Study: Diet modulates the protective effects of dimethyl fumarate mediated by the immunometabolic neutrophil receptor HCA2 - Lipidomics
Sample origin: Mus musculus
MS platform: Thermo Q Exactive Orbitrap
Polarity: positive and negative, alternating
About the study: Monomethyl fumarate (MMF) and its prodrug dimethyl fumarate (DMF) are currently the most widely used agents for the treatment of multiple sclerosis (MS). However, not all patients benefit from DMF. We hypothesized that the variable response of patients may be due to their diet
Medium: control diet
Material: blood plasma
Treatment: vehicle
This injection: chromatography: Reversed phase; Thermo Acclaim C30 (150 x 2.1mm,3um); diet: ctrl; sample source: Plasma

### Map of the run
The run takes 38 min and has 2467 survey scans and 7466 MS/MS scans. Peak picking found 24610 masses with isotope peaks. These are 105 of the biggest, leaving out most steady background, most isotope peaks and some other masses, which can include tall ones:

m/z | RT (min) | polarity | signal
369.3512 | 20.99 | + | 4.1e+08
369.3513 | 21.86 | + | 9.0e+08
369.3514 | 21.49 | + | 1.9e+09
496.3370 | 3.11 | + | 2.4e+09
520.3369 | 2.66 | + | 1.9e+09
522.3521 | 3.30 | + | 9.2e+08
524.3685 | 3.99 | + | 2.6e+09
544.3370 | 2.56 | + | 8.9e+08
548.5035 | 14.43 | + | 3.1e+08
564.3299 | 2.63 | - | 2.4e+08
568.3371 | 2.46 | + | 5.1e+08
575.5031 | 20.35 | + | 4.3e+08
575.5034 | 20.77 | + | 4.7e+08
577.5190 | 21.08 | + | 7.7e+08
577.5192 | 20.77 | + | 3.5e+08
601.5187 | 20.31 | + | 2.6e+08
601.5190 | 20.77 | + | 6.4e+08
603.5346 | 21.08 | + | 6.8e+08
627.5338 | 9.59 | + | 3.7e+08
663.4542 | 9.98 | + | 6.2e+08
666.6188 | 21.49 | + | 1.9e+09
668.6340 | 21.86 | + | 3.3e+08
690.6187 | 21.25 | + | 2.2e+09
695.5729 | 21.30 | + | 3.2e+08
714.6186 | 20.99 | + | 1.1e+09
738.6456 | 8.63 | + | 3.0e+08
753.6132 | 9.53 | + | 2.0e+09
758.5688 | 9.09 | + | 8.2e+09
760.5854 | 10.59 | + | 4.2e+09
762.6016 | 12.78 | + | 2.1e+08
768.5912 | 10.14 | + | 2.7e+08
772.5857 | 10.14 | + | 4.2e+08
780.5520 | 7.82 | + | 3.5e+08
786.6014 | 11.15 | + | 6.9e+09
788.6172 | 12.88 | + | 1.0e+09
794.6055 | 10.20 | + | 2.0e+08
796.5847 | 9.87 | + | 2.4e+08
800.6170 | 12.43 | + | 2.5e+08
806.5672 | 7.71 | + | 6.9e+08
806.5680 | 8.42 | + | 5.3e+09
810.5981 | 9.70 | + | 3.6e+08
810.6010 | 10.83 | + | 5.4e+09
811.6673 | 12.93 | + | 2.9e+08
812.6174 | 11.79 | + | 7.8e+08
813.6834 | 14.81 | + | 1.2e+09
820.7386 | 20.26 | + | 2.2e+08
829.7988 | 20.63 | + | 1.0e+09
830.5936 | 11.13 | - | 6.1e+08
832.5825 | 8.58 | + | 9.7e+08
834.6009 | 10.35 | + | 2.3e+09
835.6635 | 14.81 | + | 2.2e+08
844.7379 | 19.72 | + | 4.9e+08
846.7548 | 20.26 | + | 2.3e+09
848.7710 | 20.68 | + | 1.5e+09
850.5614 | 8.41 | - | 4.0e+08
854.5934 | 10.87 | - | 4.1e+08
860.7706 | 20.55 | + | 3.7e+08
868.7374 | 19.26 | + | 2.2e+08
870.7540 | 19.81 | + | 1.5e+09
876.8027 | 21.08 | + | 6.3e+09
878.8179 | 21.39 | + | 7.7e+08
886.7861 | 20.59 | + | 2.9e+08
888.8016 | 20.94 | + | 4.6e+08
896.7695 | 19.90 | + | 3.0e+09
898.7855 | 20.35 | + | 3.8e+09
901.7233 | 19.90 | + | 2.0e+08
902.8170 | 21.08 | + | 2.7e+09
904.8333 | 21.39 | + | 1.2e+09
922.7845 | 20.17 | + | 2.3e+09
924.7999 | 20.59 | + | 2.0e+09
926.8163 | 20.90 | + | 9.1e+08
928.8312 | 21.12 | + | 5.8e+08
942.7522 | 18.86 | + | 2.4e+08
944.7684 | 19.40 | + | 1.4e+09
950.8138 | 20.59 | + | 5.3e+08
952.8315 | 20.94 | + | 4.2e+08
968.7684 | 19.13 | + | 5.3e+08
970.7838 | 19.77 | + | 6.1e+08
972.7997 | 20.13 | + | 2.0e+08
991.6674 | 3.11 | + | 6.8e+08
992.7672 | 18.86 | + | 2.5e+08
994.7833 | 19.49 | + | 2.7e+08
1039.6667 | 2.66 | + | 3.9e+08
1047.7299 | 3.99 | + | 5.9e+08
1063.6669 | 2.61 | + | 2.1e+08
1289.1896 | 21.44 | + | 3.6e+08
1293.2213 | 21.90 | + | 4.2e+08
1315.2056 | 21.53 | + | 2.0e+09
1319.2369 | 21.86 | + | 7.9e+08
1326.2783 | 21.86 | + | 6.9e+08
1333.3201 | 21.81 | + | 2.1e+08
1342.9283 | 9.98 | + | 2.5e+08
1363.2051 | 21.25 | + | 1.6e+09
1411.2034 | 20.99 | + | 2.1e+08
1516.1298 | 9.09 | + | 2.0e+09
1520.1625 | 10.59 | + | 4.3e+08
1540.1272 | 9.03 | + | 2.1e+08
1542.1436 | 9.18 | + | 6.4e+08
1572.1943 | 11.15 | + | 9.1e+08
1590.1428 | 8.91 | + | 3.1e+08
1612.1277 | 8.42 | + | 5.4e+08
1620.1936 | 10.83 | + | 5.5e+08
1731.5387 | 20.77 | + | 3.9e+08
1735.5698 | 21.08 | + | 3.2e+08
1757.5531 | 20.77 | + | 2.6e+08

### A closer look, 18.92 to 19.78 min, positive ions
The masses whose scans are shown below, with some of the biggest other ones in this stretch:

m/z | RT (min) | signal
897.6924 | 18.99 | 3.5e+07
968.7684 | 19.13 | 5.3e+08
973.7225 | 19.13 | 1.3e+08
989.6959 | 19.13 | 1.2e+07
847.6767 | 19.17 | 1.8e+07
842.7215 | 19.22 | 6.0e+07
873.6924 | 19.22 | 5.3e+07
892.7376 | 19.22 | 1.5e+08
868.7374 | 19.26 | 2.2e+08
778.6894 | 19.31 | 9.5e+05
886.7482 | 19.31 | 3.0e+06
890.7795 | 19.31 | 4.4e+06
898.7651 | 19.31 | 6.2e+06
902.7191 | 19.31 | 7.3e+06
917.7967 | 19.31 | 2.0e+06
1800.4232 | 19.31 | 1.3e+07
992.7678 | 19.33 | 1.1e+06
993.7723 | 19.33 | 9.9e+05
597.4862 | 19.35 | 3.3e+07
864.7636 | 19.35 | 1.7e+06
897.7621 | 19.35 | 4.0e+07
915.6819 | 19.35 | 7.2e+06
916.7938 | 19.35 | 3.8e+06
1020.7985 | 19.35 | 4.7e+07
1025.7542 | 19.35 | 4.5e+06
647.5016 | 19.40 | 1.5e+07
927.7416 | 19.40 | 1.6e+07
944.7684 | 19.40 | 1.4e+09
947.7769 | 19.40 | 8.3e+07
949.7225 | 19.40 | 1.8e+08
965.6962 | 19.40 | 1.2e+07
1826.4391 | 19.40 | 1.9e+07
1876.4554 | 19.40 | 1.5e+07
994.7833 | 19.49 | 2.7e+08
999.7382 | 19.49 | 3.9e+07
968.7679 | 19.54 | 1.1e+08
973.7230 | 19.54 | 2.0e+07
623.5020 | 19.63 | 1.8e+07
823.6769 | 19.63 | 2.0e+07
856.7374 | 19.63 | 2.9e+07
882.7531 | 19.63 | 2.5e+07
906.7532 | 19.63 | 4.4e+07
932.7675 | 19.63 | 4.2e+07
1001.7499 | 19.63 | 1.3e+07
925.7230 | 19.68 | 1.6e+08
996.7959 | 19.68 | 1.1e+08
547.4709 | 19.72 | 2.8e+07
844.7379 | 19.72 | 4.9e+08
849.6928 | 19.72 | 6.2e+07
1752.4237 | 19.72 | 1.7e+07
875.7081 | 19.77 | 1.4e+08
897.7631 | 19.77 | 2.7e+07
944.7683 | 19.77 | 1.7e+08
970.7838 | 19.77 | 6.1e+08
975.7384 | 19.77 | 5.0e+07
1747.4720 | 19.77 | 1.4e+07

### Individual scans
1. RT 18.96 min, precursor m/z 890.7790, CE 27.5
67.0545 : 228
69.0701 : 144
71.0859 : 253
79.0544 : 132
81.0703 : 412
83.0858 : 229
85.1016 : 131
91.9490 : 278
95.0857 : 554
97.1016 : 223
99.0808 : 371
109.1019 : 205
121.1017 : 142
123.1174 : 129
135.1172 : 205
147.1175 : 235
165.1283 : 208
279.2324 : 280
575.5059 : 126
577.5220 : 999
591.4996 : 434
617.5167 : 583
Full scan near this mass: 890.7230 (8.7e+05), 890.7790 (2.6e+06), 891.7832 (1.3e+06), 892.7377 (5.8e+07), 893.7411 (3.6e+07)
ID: Ion formula probably C55H104NO7+.
Peak formulas, by exact mass: 617.5167 = C39H69O5+ | 591.4996 = C37H67O5+ | 577.5220 = C37H69O4+ | 575.5059 = C37H67O4+ | 279.2324 = C18H31O2+ | 165.1283 = C11H17O+ | 147.1175 = C11H15+ | 135.1172 = C10H15+ | 123.1174 = C9H15+ | 121.1017 = C9H13+ | 109.1019 = C8H13+ | 99.0808 = C6H11O+ | 97.1016 = C7H13+ | 95.0857 = C7H11+ | 85.1016 = C6H13+ | 83.0858 = C6H11+ | 81.0703 = C6H9+ | 79.0544 = C6H7+ | 71.0859 = C5H11+ | 69.0701 = C5H9+ | 67.0545 = C5H7+

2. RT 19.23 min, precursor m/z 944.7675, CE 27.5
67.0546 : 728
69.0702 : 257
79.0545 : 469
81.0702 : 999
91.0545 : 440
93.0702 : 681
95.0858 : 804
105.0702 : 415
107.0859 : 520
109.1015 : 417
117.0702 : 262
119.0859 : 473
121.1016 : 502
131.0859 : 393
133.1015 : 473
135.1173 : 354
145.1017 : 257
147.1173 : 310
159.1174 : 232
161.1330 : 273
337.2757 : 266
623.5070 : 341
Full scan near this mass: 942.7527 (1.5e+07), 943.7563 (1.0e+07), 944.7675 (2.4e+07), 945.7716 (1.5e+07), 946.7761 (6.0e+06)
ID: Lipid: TG 58:10 (C61H98O6, [M+NH4]+). Only the total of carbons and double bonds is known.
Peak formulas, by exact mass: 623.5070 = C41H67O4+ | 337.2757 = C21H37O3+ | 161.1330 = C12H17+ | 159.1174 = C12H15+ | 147.1173 = C11H15+ | 145.1017 = C11H13+ | 135.1173 = C10H15+ | 133.1015 = C10H13+ | 131.0859 = C10H11+ | 121.1016 = C9H13+ | 119.0859 = C9H11+ | 117.0702 = C9H9+ | 109.1015 = C8H13+ | 107.0859 = C8H11+ | 105.0702 = C8H9+ | 95.0858 = C7H11+ | 93.0702 = C7H9+ | 91.0545 = C7H7+ | 81.0702 = C6H9+ | 79.0545 = C6H7+ | 69.0702 = C5H9+ | 67.0546 = C5H7+

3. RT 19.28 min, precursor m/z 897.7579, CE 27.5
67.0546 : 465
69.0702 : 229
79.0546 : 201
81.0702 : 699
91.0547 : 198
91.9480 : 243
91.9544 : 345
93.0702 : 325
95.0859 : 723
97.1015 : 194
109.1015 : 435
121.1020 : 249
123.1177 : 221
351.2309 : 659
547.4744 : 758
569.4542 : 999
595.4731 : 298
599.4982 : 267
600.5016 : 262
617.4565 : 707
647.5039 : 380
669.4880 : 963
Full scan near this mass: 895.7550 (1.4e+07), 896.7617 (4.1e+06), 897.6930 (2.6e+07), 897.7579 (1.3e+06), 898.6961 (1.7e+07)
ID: Ion formula probably C56H101N2O6+. This ion alone may not settle the call. (p = 0.77) The spectrum may be mixed.
Peak formulas, by exact mass: 647.5039 = C38H67N2O6+ | 617.4565 = C36H61N2O6+ | 600.5016 = C38H66NO4+ | 599.4982 = C34H67N2O6+ | 547.4744 = C35H63O4+ | 123.1177 = C9H15+ | 121.1020 = C9H13+ | 109.1015 = C8H13+ | 97.1015 = C7H13+ | 95.0859 = C7H11+ | 93.0702 = C7H9+ | 91.0547 = C7H7+ | 81.0702 = C6H9+ | 79.0546 = C6H7+ | 69.0702 = C5H9+ | 67.0546 = C5H7+

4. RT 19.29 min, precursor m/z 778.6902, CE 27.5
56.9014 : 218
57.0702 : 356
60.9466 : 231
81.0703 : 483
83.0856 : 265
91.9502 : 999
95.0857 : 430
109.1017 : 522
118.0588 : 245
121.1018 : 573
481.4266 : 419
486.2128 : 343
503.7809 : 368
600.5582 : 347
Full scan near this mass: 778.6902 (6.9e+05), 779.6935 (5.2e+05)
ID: The ion is C48H92NO6+. A better scan would help confirm this. (p = 0.96).
Peak formulas, by exact mass: 600.5582 = C36H74NO5+ | 481.4266 = C30H57O4+ | 121.1018 = C9H13+ | 109.1017 = C8H13+ | 95.0857 = C7H11+ | 83.0856 = C6H11+ | 81.0703 = C6H9+ | 57.0702 = C4H9+

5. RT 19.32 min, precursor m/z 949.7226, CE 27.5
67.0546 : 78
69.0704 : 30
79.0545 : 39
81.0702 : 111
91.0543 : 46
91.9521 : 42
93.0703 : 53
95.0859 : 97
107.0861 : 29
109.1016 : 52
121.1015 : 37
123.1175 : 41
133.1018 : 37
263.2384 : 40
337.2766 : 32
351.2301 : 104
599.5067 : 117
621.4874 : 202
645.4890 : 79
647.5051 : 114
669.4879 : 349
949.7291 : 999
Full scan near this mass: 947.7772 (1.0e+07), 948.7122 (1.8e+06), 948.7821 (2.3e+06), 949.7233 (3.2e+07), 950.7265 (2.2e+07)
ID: Comes out with scan 2, and the two masses fit one molecule, C61H98O6, as [M+NH4]+ there and [M+Na]+ here. That would make the ion C61H98NaO6+.
Peak formulas, by exact mass: 949.7291 = C61H98NaO6+ (precursor) | 351.2301 = C22H32NaO2+ | 337.2766 = C21H37O3+ | 263.2384 = C18H31O+ | 133.1018 = C10H13+ | 123.1175 = C9H15+ | 121.1015 = C9H13+ | 109.1016 = C8H13+ | 107.0861 = C8H11+ | 95.0859 = C7H11+ | 93.0703 = C7H9+ | 91.0543 = C7H7+ | 81.0702 = C6H9+ | 79.0545 = C6H7+ | 69.0704 = C5H9+ | 67.0546 = C5H7+

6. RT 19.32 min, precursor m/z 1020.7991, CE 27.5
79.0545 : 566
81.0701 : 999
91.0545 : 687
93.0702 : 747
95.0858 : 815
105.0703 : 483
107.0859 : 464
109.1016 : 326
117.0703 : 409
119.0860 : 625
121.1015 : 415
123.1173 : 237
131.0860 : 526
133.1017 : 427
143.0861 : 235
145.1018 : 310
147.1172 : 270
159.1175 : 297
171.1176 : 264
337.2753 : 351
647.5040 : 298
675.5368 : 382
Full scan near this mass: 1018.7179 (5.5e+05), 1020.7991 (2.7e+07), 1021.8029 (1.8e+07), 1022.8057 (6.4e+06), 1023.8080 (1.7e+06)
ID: Likely formula C67H102O6 ([M+NH4]+, ion C67H106NO6+). (p = 0.93). Likely class: Glycerolipids.
Peak formulas, by exact mass: 675.5368 = C45H71O4+ | 647.5040 = C43H67O4+ | 337.2753 = C21H37O3+ | 171.1176 = C13H15+ | 159.1175 = C12H15+ | 147.1172 = C11H15+ | 145.1018 = C11H13+ | 143.0861 = C11H11+ | 133.1017 = C10H13+ | 131.0860 = C10H11+ | 123.1173 = C9H15+ | 121.1015 = C9H13+ | 119.0860 = C9H11+ | 117.0703 = C9H9+ | 109.1016 = C8H13+ | 107.0859 = C8H11+ | 105.0703 = C8H9+ | 95.0858 = C7H11+ | 93.0702 = C7H9+ | 91.0545 = C7H7+ | 81.0701 = C6H9+ | 79.0545 = C6H7+

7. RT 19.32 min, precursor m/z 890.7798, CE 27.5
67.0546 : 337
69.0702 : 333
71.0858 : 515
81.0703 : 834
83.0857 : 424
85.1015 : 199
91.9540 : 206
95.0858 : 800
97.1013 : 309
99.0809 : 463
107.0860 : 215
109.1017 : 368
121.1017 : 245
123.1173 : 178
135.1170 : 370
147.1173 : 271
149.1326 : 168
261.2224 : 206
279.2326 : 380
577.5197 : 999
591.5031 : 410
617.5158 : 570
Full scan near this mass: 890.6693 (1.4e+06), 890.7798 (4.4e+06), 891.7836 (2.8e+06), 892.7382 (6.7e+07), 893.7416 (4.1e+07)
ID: Likely formula C55H100O7 ([M+NH4]+, ion C55H104NO7+). (p = 0.95).
Peak formulas, by exact mass: 617.5158 = C39H69O5+ | 591.5031 = C37H67O5+ | 577.5197 = C37H69O4+ | 279.2326 = C18H31O2+ | 261.2224 = C18H29O+ | 149.1326 = C11H17+ | 147.1173 = C11H15+ | 135.1170 = C10H15+ | 123.1173 = C9H15+ | 121.1017 = C9H13+ | 109.1017 = C8H13+ | 107.0860 = C8H11+ | 99.0809 = C6H11O+ | 97.1013 = C7H13+ | 95.0858 = C7H11+ | 85.1015 = C6H13+ | 83.0857 = C6H11+ | 81.0703 = C6H9+ | 71.0858 = C5H11+ | 69.0702 = C5H9+ | 67.0546 = C5H7+

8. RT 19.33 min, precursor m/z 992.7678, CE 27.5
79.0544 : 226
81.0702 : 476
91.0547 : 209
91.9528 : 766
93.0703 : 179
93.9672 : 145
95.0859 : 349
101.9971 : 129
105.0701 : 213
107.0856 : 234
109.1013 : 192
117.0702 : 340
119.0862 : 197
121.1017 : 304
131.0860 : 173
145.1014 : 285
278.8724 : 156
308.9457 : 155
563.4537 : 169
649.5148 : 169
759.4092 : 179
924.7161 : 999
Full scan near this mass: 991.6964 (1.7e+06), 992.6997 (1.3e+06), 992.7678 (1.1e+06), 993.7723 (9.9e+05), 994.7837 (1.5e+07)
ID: Ion formula probably C65H102NO6+. A better scan would help confirm this. (p = 0.70) The spectrum may be mixed.
Peak formulas, by exact mass: 924.7161 = C60H94NO6+ | 145.1014 = C11H13+ | 131.0860 = C10H11+ | 121.1017 = C9H13+ | 119.0862 = C9H11+ | 117.0702 = C9H9+ | 109.1013 = C8H13+ | 107.0856 = C8H11+ | 105.0701 = C8H9+ | 95.0859 = C7H11+ | 93.0703 = C7H9+ | 91.0547 = C7H7+ | 81.0702 = C6H9+ | 79.0544 = C6H7+

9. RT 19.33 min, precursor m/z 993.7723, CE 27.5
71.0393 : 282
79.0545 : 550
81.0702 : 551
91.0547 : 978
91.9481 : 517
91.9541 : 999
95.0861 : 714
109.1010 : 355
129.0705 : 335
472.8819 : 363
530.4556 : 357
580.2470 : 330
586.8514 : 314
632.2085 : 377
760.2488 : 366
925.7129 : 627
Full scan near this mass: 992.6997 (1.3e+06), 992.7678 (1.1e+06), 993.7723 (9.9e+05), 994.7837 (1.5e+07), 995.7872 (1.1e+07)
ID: Ion formula probably C65H102NO6+. The selected precursor is its M+1 isotope peak. (p = 0.68)

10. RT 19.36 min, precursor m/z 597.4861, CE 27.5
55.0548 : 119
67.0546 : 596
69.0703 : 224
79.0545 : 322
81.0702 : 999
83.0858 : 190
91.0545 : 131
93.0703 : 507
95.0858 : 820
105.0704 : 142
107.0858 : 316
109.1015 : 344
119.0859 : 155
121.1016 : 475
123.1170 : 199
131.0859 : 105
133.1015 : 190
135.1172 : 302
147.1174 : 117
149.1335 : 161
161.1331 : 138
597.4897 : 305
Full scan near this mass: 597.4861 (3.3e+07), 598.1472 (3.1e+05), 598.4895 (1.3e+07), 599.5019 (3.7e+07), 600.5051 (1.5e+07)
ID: Ion formula probably C39H65O4+.
Peak formulas, by exact mass: 597.4897 = C39H65O4+ (precursor) | 161.1331 = C12H17+ | 149.1335 = C11H17+ | 147.1174 = C11H15+ | 135.1172 = C10H15+ | 133.1015 = C10H13+ | 131.0859 = C10H11+ | 123.1170 = C9H15+ | 121.1016 = C9H13+ | 119.0859 = C9H11+ | 109.1015 = C8H13+ | 107.0858 = C8H11+ | 105.0704 = C8H9+ | 95.0858 = C7H11+ | 93.0703 = C7H9+ | 91.0545 = C7H7+ | 83.0858 = C6H11+ | 81.0702 = C6H9+ | 79.0545 = C6H7+ | 69.0703 = C5H9+ | 67.0546 = C5H7+ | 55.0548 = C4H7+

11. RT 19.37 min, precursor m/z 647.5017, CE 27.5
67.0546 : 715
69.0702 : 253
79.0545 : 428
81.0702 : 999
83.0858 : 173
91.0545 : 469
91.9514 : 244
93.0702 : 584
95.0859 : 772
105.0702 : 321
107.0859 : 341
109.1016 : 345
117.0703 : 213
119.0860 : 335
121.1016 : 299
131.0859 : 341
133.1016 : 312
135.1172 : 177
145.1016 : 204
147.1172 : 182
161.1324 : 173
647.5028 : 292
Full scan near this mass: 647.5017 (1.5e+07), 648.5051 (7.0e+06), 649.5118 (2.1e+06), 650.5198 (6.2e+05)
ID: Appears at about the same time as scan 6, which has this ion among its fragments, so it may be a piece formed before the scan. Going by this scan only: Likely formula C43H68O5 ([M+H-H2O]+, ion C43H67O4+). (p = 0.88).
Peak formulas, by exact mass: 647.5028 = C43H67O4+ (precursor) | 161.1324 = C12H17+ | 147.1172 = C11H15+ | 145.1016 = C11H13+ | 135.1172 = C10H15+ | 133.1016 = C10H13+ | 131.0859 = C10H11+ | 121.1016 = C9H13+ | 119.0860 = C9H11+ | 117.0703 = C9H9+ | 109.1016 = C8H13+ | 107.0859 = C8H11+ | 105.0702 = C8H9+ | 95.0859 = C7H11+ | 93.0702 = C7H9+ | 91.0545 = C7H7+ | 83.0858 = C6H11+ | 81.0702 = C6H9+ | 79.0545 = C6H7+ | 69.0702 = C5H9+ | 67.0546 = C5H7+

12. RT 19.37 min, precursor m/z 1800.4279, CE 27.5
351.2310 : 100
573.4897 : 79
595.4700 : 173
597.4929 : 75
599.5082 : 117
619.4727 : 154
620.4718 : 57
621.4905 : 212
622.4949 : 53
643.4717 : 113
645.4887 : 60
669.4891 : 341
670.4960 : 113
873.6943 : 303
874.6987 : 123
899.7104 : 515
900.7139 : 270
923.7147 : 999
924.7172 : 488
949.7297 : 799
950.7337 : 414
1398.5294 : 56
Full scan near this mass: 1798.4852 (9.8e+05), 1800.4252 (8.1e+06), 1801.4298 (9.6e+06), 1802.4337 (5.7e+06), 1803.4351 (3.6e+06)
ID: Ion formula probably C116H192NaO12+. This ion alone may not settle the call. Much of the strong signal is not assigned to this ion.

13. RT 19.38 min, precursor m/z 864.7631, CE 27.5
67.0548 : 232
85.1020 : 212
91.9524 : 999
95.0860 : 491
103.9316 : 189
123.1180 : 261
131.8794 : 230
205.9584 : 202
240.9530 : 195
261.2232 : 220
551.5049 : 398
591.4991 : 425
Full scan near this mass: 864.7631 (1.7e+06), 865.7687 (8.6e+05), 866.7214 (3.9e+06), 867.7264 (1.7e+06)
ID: Ion formula probably C53H102NO7+. The call may need more than this one scan. (p = 0.81).
Peak formulas, by exact mass: 591.4991 = C37H67O5+ | 551.5049 = C35H67O4+ | 261.2232 = C18H29O+ | 123.1180 = C9H15+ | 95.0860 = C7H11+ | 85.1020 = C6H13+ | 67.0548 = C5H7+

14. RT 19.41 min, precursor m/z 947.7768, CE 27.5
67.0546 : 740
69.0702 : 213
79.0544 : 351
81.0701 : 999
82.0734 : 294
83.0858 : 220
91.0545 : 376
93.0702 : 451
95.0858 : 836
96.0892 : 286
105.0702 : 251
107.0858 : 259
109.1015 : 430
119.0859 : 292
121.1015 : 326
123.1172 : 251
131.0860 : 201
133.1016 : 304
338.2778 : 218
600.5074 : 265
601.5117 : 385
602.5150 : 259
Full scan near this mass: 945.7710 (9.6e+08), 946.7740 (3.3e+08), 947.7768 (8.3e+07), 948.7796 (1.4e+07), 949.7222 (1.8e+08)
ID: The ion is C60H103N2O6+. This ion alone may not settle the call. (p = 0.95).
Peak formulas, by exact mass: 602.5150 = C38H68NO4+ | 601.5117 = C41H65N2O+ | 133.1016 = C10H13+ | 131.0860 = C10H11+ | 123.1172 = C9H15+ | 121.1015 = C9H13+ | 119.0859 = C9H11+ | 109.1015 = C8H13+ | 107.0858 = C8H11+ | 105.0702 = C8H9+ | 95.0858 = C7H11+ | 93.0702 = C7H9+ | 91.0545 = C7H7+ | 83.0858 = C6H11+ | 81.0701 = C6H9+ | 79.0544 = C6H7+ | 69.0702 = C5H9+ | 67.0546 = C5H7+

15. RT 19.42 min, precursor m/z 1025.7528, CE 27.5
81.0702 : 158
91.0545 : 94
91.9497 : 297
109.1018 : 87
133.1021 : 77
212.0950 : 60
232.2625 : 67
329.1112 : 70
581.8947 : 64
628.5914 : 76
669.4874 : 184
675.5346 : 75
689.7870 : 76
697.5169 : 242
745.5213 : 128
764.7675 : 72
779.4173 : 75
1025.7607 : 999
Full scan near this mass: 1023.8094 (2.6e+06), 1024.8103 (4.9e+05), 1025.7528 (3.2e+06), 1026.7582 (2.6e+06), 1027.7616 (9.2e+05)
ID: Appears at about the same time as scan 6, and the two masses fit one molecule, C67H102O6, as [M+NH4]+ there and [M+Na]+ here. So this ion is probably C67H102NaO6+.
Peak formulas, by exact mass: 1025.7607 = C67H102NaO6+ (precursor) | 133.1021 = C10H13+ | 109.1018 = C8H13+ | 91.0545 = C7H7+ | 81.0702 = C6H9+

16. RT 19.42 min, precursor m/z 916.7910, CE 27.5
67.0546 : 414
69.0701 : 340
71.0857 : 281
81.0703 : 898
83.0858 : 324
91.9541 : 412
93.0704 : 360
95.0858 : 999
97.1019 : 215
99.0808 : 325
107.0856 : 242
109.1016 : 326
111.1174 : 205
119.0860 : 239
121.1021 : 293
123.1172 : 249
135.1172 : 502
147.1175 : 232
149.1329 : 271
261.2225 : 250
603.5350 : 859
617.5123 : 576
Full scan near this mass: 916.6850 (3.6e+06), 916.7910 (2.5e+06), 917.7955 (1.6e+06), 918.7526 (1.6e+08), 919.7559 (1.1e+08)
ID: Ion formula probably C57H106NO7+. The spectrum may be mixed.
Peak formulas, by exact mass: 617.5123 = C39H69O5+ | 603.5350 = C39H71O4+ | 261.2225 = C18H29O+ | 149.1329 = C11H17+ | 147.1175 = C11H15+ | 135.1172 = C10H15+ | 123.1172 = C9H15+ | 121.1021 = C9H13+ | 119.0860 = C9H11+ | 111.1174 = C8H15+ | 109.1016 = C8H13+ | 107.0856 = C8H11+ | 99.0808 = C6H11O+ | 97.1019 = C7H13+ | 95.0858 = C7H11+ | 93.0704 = C7H9+ | 83.0858 = C6H11+ | 81.0703 = C6H9+ | 71.0857 = C5H11+ | 69.0701 = C5H9+ | 67.0546 = C5H7+

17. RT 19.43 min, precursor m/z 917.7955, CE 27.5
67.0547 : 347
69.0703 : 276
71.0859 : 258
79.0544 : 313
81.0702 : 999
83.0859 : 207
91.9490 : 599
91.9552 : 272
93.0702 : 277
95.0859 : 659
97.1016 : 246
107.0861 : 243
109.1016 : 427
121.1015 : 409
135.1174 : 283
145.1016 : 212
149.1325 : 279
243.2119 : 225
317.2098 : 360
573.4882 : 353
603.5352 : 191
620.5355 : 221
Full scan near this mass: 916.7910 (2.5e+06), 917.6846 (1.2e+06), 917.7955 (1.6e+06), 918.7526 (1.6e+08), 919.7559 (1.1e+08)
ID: Ion formula probably C57H106NO7+.

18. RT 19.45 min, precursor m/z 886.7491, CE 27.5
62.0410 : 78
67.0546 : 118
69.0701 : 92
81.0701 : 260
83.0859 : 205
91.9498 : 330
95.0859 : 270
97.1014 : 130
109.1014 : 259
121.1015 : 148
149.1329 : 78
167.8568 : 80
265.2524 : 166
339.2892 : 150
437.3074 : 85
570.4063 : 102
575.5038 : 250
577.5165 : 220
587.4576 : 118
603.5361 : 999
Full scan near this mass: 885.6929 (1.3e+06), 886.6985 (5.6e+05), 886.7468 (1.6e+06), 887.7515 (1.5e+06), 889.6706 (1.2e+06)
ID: Ion formula probably C55H100NO7+.
Peak formulas, by exact mass: 603.5361 = C39H71O4+ | 587.4576 = C36H61NO5+• | 575.5038 = C37H67O4+ | 437.3074 = C29H41O3+ | 339.2892 = C21H39O3+ | 265.2524 = C18H33O+ | 149.1329 = C11H17+ | 121.1015 = C9H13+ | 109.1014 = C8H13+ | 97.1014 = C7H13+ | 95.0859 = C7H11+ | 83.0859 = C6H11+ | 81.0701 = C6H9+ | 69.0701 = C5H9+ | 67.0546 = C5H7+

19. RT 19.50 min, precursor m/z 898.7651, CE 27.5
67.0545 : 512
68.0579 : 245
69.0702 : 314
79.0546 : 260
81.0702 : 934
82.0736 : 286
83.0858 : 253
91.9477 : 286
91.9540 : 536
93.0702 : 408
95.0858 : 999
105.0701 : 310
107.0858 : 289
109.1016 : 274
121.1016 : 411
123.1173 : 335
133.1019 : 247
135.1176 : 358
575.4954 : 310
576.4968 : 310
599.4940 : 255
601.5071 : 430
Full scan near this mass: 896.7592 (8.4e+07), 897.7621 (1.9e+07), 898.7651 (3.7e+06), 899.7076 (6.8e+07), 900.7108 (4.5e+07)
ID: By mass alone: 135.1176 C10H15+, 133.1019 C10H13+, 123.1173 C9H15+, 121.1016 C9H13+, 109.1016 C8H13+, 107.0858 C8H11+, 105.0701 C8H9+, 95.0858 C7H11+, 93.0702 C7H9+, 83.0858 C6H11+, 81.0702 C6H9+, 79.0546 C6H7+, 69.0702 C5H9+, 67.0545 C5H7+.

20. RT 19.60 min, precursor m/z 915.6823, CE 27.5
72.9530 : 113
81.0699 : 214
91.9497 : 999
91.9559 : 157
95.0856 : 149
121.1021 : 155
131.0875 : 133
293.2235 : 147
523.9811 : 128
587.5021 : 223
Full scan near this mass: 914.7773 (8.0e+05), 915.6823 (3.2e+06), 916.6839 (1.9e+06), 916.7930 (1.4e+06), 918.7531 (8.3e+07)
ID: Ion formula probably C57H96KO6+. This ion alone may not settle the call. Much of the strong signal is not assigned to this ion.

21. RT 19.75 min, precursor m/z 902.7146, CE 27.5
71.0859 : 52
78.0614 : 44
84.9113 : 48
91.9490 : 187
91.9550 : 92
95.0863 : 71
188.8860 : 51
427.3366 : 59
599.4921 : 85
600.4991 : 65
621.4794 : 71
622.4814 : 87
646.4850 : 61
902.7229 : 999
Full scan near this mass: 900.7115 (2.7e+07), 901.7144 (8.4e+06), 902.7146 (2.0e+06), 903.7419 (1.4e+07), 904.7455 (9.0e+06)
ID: By mass alone: 95.0863 C7H11+, 71.0859 C5H11+.

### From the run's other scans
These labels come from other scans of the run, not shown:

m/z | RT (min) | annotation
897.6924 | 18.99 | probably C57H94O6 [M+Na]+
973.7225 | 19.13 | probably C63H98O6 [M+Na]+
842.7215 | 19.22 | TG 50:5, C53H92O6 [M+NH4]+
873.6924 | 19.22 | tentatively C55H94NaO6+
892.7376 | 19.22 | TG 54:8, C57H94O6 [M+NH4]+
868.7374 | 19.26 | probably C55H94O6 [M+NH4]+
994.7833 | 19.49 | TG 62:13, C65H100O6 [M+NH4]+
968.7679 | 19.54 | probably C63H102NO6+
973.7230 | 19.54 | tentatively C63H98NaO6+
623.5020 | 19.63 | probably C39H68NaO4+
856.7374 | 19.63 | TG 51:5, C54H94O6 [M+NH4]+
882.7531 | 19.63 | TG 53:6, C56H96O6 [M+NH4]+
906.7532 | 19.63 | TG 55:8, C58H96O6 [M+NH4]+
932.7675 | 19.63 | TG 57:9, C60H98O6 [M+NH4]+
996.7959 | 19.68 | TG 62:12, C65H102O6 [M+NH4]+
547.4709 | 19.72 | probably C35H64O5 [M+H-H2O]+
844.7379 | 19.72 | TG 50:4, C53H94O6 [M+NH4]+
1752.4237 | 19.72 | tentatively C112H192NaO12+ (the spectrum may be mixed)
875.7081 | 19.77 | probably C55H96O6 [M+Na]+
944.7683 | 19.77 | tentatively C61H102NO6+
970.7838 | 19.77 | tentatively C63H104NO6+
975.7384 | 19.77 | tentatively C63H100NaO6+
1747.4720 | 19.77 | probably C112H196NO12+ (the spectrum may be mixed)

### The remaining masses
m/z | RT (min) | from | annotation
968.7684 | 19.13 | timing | probably [M+NH4]+ of the molecule that gives 973.7225 (C63H98O6)
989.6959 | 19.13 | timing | probably [M+K]+ of the molecule that gives 973.7225 (C63H98O6)
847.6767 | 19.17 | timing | probably [M+Na]+ of the molecule that gives 842.7215 (TG 50:5)
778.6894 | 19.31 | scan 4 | probably C48H92NO6+
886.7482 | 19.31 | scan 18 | tentatively C55H100NO7+
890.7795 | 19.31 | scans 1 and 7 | probably C55H100O7 [M+NH4]+
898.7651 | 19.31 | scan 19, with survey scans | probably an isotope peak of 894.7531
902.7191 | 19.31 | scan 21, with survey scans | probably an isotope peak of 899.7077
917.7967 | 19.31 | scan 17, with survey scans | probably an isotope peak of 916.7938
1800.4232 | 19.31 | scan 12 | tentatively C116H192NaO12+ (the spectrum may be mixed)
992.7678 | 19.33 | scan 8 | tentatively C65H102NO6+ (the spectrum may be mixed)
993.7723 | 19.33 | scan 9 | perhaps an isotope peak of C65H102NO6+
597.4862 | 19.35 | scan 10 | tentatively C39H65O4+
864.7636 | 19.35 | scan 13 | tentatively C53H102NO7+
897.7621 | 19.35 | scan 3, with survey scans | probably an isotope peak of 894.7531, and not the ion that its scan alone suggests
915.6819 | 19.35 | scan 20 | tentatively C57H96KO6+ (the spectrum may be mixed)
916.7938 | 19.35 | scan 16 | tentatively C57H106NO7+ (the spectrum may be mixed)
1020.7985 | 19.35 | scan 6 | probably C67H102O6 [M+NH4]+
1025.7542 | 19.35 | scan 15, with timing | probably [M+Na]+ of the molecule that gives 1020.7985 (C67H102O6)
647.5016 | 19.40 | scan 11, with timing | C43H67O4+, probably an in-source fragment of the molecule that gives 1020.7985 (C67H102O6)
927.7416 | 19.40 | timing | probably [M+H]+ of the molecule that gives 944.7684 (TG 58:10)
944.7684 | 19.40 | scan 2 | TG 58:10, C61H98O6 [M+NH4]+
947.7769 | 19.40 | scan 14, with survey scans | probably an isotope peak of 944.7684, and not the ion that its scan alone suggests
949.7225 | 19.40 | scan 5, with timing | probably [M+Na]+ of the molecule that gives 944.7684 (TG 58:10)
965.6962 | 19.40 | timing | probably [M+K]+ of the molecule that gives 944.7684 (TG 58:10)
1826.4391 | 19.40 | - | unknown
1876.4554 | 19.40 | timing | probably [2M+Na]+ of the molecule that gives 944.7684 (TG 58:10)
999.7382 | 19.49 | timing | probably [M+Na]+ of the molecule that gives 994.7833 (TG 62:13)
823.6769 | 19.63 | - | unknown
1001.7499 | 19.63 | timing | probably [M+Na]+ of the molecule that gives 996.7959 (TG 62:12)
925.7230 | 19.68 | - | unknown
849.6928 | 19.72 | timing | probably [M+Na]+ of the molecule that gives 844.7379 (TG 50:4)
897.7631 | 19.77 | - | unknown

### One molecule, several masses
- At 19.13 min, 3 masses probably come from one molecule, C63H98O6: 973.7225 [M+Na]+, 968.7684 [M+NH4]+ and 989.6959 [M+K]+.
- At 19.22 min, 2 masses probably come from one molecule, TG 50:5 (C53H92O6): 842.7215 [M+NH4]+ and 847.6767 [M+Na]+.
- At 19.35 min, 3 masses probably come from one molecule, C67H102O6: 1020.7985 [M+NH4]+, 1025.7542 [M+Na]+ and 647.5016 fragment.
- At 19.40 min, 5 masses probably come from one molecule, TG 58:10 (C61H98O6): 944.7684 [M+NH4]+, 927.7416 [M+H]+, 949.7225 [M+Na]+, 965.6962 [M+K]+ and 1876.4554 [2M+Na]+.
- At 19.49 min, 2 masses probably come from one molecule, TG 62:13 (C65H100O6): 994.7833 [M+NH4]+ and 999.7382 [M+Na]+.
- At 19.68 min, 2 masses probably come from one molecule, TG 62:12 (C65H102O6): 996.7959 [M+NH4]+ and 1001.7499 [M+Na]+.
- At 19.72 min, 2 masses probably come from one molecule, TG 50:4 (C53H94O6): 844.7379 [M+NH4]+ and 849.6928 [M+Na]+.